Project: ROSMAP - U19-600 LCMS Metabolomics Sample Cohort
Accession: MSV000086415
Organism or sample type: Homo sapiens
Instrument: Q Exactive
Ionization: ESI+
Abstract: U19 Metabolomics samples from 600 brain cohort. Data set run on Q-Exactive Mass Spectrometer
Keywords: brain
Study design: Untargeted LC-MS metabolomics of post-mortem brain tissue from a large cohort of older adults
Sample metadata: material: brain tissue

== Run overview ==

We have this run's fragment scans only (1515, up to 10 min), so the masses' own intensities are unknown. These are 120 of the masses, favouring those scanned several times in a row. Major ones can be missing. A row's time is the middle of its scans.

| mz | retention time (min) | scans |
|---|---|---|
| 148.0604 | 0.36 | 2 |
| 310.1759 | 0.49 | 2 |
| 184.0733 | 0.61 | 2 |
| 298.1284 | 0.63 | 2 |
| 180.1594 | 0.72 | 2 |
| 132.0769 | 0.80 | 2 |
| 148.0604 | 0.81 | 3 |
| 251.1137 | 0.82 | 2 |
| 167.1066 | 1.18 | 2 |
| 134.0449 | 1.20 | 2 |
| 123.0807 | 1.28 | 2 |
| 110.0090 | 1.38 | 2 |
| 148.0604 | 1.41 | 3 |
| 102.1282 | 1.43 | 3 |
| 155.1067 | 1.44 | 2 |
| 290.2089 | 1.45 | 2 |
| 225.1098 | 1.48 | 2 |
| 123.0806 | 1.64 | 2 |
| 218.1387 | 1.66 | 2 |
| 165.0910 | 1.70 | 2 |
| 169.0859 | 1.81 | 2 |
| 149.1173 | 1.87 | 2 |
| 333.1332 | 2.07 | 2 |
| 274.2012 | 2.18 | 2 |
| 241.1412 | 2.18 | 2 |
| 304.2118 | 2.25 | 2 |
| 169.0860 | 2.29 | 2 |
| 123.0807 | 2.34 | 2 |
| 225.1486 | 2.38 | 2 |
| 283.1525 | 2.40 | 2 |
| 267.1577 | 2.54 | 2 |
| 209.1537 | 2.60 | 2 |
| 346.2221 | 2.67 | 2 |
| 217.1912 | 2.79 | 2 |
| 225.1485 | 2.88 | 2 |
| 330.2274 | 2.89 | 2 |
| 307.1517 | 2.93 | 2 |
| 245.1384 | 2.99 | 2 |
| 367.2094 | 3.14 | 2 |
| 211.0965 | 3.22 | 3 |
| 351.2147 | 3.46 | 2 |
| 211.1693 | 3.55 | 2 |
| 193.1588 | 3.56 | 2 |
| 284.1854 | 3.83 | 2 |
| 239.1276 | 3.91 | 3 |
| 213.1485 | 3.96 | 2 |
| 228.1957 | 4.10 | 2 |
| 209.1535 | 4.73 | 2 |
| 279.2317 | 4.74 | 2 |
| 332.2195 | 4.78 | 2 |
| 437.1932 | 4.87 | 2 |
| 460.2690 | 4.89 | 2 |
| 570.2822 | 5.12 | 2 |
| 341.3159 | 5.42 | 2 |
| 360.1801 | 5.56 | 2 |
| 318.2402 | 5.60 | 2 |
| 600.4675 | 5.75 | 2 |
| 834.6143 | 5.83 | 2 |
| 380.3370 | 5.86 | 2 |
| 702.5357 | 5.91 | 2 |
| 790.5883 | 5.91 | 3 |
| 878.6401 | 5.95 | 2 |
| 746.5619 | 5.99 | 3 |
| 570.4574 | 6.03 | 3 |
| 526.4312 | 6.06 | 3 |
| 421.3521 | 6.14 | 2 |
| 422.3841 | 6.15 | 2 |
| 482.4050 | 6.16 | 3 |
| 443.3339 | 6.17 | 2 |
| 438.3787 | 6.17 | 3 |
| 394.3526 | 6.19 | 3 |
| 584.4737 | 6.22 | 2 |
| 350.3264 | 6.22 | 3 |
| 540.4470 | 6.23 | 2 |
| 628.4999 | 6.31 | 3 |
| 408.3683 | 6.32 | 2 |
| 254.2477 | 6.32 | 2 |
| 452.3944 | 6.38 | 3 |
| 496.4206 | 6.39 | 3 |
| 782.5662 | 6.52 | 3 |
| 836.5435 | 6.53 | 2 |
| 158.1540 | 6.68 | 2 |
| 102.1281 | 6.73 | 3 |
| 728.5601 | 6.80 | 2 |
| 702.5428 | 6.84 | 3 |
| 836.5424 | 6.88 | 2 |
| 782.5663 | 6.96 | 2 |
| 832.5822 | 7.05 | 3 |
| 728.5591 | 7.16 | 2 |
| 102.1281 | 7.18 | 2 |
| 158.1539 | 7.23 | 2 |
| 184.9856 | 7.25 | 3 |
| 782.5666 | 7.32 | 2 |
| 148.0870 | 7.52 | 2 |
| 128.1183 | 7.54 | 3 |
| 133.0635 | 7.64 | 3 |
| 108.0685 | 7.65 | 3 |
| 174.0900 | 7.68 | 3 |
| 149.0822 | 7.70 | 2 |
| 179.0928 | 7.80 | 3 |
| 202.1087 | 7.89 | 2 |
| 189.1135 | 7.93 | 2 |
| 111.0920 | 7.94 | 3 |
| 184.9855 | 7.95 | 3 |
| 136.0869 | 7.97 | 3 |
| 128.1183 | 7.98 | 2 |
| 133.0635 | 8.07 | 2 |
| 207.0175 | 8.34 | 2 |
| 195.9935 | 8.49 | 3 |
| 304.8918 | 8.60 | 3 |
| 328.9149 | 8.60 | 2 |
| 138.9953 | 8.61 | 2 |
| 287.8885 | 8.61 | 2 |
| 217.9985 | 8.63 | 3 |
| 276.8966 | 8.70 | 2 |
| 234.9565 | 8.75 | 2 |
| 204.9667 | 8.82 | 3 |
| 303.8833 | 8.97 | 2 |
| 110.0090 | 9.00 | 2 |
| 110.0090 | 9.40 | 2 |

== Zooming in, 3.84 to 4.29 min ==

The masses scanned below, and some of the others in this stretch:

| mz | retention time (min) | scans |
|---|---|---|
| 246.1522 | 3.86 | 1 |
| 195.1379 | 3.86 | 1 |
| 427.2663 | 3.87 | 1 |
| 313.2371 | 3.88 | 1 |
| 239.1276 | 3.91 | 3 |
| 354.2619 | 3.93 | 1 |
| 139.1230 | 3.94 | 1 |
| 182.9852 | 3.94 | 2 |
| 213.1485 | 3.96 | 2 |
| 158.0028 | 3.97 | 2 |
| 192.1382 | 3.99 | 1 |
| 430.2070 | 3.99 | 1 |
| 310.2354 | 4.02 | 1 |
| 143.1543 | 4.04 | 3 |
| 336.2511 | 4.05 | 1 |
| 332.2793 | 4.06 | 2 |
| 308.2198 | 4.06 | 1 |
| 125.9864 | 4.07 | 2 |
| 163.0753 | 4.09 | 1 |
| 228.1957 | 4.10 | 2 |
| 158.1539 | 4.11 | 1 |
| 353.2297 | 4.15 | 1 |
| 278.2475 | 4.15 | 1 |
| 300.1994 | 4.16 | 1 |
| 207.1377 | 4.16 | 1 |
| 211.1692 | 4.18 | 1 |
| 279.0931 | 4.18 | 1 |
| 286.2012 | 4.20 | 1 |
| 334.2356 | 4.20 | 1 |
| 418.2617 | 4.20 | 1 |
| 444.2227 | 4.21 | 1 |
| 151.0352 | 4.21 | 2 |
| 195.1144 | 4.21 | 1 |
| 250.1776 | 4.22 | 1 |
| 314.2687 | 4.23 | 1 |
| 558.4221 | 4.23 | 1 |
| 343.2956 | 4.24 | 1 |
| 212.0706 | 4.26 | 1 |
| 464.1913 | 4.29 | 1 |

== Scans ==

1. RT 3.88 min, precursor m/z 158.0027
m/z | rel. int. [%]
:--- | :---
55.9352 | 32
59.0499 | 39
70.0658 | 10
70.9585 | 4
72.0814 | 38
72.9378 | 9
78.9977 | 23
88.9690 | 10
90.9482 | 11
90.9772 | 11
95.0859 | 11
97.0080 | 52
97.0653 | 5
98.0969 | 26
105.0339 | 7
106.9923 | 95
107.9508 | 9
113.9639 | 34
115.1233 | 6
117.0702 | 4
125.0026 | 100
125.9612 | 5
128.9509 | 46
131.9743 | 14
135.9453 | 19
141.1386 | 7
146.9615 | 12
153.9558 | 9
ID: No annotation.

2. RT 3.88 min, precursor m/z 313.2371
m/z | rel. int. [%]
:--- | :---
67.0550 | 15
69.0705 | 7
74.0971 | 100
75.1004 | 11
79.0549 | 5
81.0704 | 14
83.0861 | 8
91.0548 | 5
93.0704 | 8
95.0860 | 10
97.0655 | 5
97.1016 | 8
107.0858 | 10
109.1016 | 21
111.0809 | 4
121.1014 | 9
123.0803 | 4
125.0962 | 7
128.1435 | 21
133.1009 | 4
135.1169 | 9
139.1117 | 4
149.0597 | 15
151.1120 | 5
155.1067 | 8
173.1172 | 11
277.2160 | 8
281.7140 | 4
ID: Ion C18H33O4+, likely [M+H]+ of C18H32O4; structure open. Some main peaks are unassigned, so the spectrum may be mixed.

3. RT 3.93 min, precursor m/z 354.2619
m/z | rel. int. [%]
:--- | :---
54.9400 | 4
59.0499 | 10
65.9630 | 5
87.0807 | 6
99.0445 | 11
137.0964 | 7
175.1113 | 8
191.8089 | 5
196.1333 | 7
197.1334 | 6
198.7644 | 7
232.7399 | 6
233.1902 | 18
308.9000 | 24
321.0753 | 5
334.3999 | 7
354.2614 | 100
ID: Ion formula C18H37NNaO4+; adduct and structure open. Another ion of the same compound would help confirm this.

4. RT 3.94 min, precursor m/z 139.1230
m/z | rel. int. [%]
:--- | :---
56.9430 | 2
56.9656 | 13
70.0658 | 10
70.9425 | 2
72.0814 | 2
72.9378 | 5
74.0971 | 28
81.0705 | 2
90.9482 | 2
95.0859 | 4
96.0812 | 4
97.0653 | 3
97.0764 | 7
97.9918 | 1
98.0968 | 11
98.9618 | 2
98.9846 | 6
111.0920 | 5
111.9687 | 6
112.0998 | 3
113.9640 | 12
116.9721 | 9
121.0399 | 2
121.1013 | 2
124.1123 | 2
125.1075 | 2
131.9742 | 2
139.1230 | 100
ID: Best ion formula, uncertain: C8H15N2+. This spectrum alone may not be enough to confirm it.
Fragment ions:
- m/z 70.0658 C4H8N+ (C4H7N lost)
- m/z 72.0814 C4H10N+ (C4H5N lost)
- m/z 74.0971 C4H12N+ (C4H3N lost)
- m/z 81.0705 C6H9+ (C2H6N2 lost)
- m/z 95.0859 C7H11+ (CH4N2 lost)
- m/z 96.0812 C6H10N+ (C2H5N lost)
- m/z 97.0764 C5H9N2+ (C3H6 lost)
- m/z 98.0968 C6H12N+ (C2H3N lost)
- m/z 111.0920 C6H11N2+ (C2H4 lost)
- m/z 125.1075 C7H13N2+ (CH2 lost)
- m/z 139.1230 C8H15N2+ precursor

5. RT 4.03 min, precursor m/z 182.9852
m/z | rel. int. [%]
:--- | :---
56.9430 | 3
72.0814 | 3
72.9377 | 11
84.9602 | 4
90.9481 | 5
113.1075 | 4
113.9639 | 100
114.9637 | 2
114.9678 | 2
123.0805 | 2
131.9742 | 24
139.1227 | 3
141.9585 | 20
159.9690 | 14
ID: Likely inorganic or metal-containing ion.

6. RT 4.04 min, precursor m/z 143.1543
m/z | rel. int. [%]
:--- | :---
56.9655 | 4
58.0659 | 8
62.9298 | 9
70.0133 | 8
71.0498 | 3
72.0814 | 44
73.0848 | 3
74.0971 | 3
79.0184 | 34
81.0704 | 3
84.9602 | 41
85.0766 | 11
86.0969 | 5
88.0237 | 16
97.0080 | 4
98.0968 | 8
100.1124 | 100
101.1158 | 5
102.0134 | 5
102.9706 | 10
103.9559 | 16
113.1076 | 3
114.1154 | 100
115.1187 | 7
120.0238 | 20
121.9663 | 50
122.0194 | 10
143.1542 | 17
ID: Ion C8H19N2+, likely [M+H]+ of C8H18N2; structure open.
Fragment ions:
- m/z 58.0659 C3H8N+ (C5H11N lost)
- m/z 72.0814 C4H10N+ (C4H9N lost)
- m/z 85.0766 C4H9N2+ (C4H10 lost)
- m/z 86.0969 C5H12N+ (C3H7N lost)
- m/z 98.0968 C6H12N+ (C2H7N lost)
- m/z 100.1124 C6H14N+ (C2H5N lost)
- m/z 143.1542 C8H19N2+ precursor

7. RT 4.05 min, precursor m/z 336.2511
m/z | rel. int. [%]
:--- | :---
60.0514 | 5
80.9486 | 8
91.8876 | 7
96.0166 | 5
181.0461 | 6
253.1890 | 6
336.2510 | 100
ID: Ion formula C18H35NNaO3+; adduct and structure open. Another ion of the same compound would help confirm this.

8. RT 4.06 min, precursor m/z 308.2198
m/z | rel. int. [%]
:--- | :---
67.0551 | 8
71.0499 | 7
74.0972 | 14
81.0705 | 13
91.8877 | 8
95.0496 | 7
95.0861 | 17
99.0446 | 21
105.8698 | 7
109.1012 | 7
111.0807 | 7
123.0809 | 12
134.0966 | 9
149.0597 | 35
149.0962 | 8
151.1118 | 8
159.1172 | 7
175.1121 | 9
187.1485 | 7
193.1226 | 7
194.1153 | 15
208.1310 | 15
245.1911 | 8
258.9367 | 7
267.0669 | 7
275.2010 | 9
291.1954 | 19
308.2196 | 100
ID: Best ion formula, uncertain: C16H31NNaO3+. A better scan would help confirm this.
Fragment ions:
- m/z 67.0551 C5H7+
- m/z 71.0499 C4H7O+
- m/z 74.0972 C4H12N+
- m/z 81.0705 C6H9+
- m/z 95.0496 C6H7O+
- m/z 95.0861 C7H11+
- m/z 99.0446 C5H7O2+
- m/z 109.1012 C8H13+
- m/z 111.0807 C7H11O+
- m/z 123.0809 C8H11O+
- m/z 134.0966 C9H12N+
- m/z 149.0962 C10H13O+
- m/z 151.1118 C10H15O+
- m/z 159.1172 C12H15+
- m/z 187.1485 C14H19+
- m/z 194.1153 C9H17NNaO2+
- m/z 208.1310 C10H19NNaO2+
- m/z 308.2196 C16H31NNaO3+ precursor
Structure candidates for C16H31NO3 [M+Na]+, most likely first:
- Gly-C14:0, CCCCCCCCCCCCCC(=O)NCC(=O)O 0.13
- none of these 0.87

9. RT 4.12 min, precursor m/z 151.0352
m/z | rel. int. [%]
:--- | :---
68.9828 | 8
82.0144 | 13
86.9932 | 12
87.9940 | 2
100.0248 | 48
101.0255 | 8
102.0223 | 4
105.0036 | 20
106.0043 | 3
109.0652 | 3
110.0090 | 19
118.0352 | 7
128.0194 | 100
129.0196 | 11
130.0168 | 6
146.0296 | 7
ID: Reads as magnesium adduct ion (MgC5H7N2O2+).

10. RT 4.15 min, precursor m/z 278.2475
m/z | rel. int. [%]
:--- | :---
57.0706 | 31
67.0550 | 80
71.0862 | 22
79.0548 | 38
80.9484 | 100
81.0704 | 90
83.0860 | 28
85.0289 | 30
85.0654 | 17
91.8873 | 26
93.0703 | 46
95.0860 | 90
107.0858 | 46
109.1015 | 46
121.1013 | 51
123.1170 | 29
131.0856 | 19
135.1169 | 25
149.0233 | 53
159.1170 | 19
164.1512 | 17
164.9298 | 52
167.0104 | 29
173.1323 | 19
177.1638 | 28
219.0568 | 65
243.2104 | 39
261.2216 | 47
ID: Best ion formula, uncertain: C18H32NO+.
Fragment ions:
- m/z 57.0706 C4H9+
- m/z 67.0550 C5H7+
- m/z 71.0862 C5H11+
- m/z 79.0548 C6H7+
- m/z 81.0704 C6H9+
- m/z 83.0860 C6H11+
- m/z 85.0654 C5H9O+
- m/z 93.0703 C7H9+
- m/z 95.0860 C7H11+
- m/z 107.0858 C8H11+
- m/z 109.1015 C8H13+
- m/z 121.1013 C9H13+
- m/z 123.1170 C9H15+
- m/z 131.0856 C10H11+
- m/z 135.1169 C10H15+
- m/z 177.1638 C13H21+
- m/z 243.2104 C18H27+ (H2O + NH3 lost)
- m/z 261.2216 C18H29O+ (NH3 lost)

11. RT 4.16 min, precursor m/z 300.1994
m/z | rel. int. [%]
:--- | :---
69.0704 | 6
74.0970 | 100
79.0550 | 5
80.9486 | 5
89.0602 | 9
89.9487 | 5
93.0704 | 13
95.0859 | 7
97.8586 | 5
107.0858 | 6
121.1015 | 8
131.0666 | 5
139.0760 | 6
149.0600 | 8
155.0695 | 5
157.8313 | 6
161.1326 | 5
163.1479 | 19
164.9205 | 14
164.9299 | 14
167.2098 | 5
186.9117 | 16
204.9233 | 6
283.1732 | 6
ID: Candidate ion formulas, none certain: C16H30NO2S+, score 0.72. Top candidate: [M+H]+ of C16H29NO2S. Assuming C16H30NO2S+: fragments: 283.1732 C16H27O2S+, 163.1479 C12H19+, 161.1326 C12H17+, 149.0600 C9H9O2+, 139.0760 C8H11O2+, 121.1015 C9H13+, 107.0858 C8H11+, 95.0859 C7H11+, 93.0704 C7H9+, 79.0550 C6H7+, 74.0970 C4H12N+, 69.0704 C5H9+.

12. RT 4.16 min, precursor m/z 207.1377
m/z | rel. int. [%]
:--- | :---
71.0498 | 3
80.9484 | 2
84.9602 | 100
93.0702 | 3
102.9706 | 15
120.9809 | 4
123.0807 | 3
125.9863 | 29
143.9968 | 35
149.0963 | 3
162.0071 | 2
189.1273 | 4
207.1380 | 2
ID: Best ion formula, uncertain: C13H19O2+. A better scan would help confirm this. Some main peaks are unassigned, so the spectrum may be mixed.

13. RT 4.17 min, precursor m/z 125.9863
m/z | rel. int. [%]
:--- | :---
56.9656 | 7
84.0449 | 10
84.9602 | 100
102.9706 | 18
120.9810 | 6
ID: Reads as calcium adduct ion (CaC3H4NO2+).

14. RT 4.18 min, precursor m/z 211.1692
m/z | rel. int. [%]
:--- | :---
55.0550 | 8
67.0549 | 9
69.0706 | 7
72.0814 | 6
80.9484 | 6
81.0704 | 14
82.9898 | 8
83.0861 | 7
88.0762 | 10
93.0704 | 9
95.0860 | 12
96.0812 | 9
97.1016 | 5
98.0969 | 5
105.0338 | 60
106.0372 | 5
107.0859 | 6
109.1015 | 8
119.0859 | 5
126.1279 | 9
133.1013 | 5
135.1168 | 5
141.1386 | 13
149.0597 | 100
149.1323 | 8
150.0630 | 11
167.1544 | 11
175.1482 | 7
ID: Ion C13H23O2+, likely [M+H]+ of C13H22O2; structure open. Some main peaks are unassigned, so the spectrum may be mixed.

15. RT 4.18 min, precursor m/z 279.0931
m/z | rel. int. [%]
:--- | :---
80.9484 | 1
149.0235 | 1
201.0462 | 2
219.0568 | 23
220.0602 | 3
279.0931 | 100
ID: Best ion formula, uncertain: C18H16OP+.

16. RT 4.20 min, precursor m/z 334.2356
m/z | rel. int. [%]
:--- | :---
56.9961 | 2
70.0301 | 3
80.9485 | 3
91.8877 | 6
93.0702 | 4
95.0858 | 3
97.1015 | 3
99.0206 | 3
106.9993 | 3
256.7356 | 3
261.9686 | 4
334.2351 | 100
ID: Best ion formula, uncertain: C18H33NNaO3+. A better scan would help confirm this.

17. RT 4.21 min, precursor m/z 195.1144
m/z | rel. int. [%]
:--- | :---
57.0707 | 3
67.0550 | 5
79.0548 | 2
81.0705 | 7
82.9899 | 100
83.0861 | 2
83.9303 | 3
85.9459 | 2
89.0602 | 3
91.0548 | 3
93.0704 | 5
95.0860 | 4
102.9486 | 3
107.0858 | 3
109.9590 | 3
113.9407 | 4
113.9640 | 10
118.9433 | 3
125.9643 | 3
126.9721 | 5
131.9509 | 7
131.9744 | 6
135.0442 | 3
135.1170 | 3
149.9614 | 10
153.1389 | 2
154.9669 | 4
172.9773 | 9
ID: By mass alone: 81.0705 C6H9+. Candidate ion formulas, none certain: C8H20O3P+, score 0.42.

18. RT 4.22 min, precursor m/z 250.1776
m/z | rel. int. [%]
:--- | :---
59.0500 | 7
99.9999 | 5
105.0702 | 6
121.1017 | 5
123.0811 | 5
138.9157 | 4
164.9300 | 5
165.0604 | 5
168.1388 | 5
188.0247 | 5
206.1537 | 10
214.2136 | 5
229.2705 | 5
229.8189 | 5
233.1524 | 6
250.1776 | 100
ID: Ion formula C13H25NNaO2+; adduct and structure open. Another ion of the same compound would help confirm this.

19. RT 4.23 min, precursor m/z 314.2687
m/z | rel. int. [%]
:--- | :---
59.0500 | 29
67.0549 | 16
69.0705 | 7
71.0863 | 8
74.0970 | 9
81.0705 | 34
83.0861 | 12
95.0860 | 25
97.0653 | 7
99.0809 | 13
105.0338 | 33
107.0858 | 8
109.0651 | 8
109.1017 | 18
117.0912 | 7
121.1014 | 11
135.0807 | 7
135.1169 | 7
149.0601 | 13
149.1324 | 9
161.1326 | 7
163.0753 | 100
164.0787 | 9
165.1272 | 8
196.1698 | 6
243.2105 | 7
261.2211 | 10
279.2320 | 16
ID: Ion formula C18H36NO3+; adduct and structure open.
Fragment ions:
- m/z 59.0500 C3H7O+
- m/z 67.0549 C5H7+
- m/z 69.0705 C5H9+
- m/z 71.0863 C5H11+
- m/z 81.0705 C6H9+
- m/z 83.0861 C6H11+
- m/z 95.0860 C7H11+
- m/z 97.0653 C6H9O+
- m/z 99.0809 C6H11O+
- m/z 105.0338 C7H5O+
- m/z 107.0858 C8H11+
- m/z 109.0651 C7H9O+
- m/z 109.1017 C8H13+
- m/z 117.0912 C6H13O2+
- m/z 121.1014 C9H13+
- m/z 135.0807 C9H11O+
- m/z 135.1169 C10H15+
- m/z 149.1324 C11H17+
- m/z 161.1326 C12H17+
- m/z 165.1272 C11H17O+
- m/z 196.1698 C12H22NO+
- m/z 243.2105 C18H27+
- m/z 261.2211 C18H29O+ (2 H2O + NH3 lost)
- m/z 279.2320 C18H31O2+ (H2O + NH3 lost)

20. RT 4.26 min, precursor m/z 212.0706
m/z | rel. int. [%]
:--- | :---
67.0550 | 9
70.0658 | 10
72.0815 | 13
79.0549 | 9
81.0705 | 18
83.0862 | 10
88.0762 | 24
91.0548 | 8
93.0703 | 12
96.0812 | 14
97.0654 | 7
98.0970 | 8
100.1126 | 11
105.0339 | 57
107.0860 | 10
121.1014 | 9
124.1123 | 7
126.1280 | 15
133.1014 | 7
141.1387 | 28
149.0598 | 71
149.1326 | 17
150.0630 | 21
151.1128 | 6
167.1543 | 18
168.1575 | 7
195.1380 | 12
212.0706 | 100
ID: By mass alone: 133.1014 C10H13+, 100.1126 C6H14N+, 98.0970 C6H12N+, 97.0654 C6H9O+, 93.0703 C7H9+, 91.0548 C7H7+, 88.0762 C4H10NO+, 81.0705 C6H9+, 79.0549 C6H7+, 70.0658 C4H8N+.

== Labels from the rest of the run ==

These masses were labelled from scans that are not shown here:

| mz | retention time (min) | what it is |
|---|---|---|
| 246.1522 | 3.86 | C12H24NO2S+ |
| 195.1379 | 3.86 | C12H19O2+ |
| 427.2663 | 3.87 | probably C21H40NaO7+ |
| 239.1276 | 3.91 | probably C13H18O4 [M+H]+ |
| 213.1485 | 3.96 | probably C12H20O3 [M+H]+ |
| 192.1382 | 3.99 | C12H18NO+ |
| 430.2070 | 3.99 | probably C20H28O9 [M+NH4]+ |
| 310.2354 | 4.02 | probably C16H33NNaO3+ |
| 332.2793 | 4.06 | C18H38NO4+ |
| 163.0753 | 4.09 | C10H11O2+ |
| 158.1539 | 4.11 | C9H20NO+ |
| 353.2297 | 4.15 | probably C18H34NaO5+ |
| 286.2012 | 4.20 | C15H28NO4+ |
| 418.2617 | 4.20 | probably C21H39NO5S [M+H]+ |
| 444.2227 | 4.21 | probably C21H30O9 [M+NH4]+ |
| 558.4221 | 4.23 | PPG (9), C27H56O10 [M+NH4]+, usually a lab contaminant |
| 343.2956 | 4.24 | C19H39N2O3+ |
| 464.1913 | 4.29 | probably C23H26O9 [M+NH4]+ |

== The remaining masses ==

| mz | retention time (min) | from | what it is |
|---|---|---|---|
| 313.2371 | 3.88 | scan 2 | probably C18H32O4 [M+H]+ (the spectrum may be mixed) |
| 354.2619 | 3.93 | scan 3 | probably C18H37NNaO4+ |
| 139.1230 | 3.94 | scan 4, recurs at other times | tentatively C8H15N2+ (perhaps background, or a peak's tail) |
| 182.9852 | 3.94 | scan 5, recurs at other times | probably an inorganic or metal-containing ion (perhaps background, or a peak's tail) |
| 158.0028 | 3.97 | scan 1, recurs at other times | unknown (perhaps background, or a peak's tail) |
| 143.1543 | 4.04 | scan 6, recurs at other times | probably C8H18N2 [M+H]+ (perhaps background, or a peak's tail) |
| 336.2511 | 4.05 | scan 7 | probably C18H35NNaO3+ |
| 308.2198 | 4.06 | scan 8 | tentatively C16H31NNaO3+ |
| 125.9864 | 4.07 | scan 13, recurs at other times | probably a calcium adduct ion (perhaps background, or a peak's tail) |
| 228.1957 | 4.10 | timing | probably [M+NH4]+ of the molecule that gives 211.1692 (C13H22O2) |
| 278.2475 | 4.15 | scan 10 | tentatively C18H32NO+ |
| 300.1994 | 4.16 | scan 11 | unknown |
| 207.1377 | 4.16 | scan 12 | tentatively C13H19O2+ (the spectrum may be mixed) |
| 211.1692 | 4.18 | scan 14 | probably C13H22O2 [M+H]+ (the spectrum may be mixed) |
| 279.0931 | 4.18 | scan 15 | tentatively C18H16OP+ |
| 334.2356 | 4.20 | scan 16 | tentatively C18H33NNaO3+ |
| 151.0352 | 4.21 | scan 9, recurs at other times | probably a magnesium adduct ion (perhaps background, or a peak's tail) |
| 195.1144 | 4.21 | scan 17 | unknown |
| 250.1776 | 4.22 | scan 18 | probably C13H25NNaO2+ |
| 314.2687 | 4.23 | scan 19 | C18H36NO3+ |
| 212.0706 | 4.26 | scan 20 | unknown |

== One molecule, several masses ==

- At 4.18 min, 2 masses probably come from one molecule, C13H22O2: 211.1692 [M+H]+ and 228.1957 [M+NH4]+.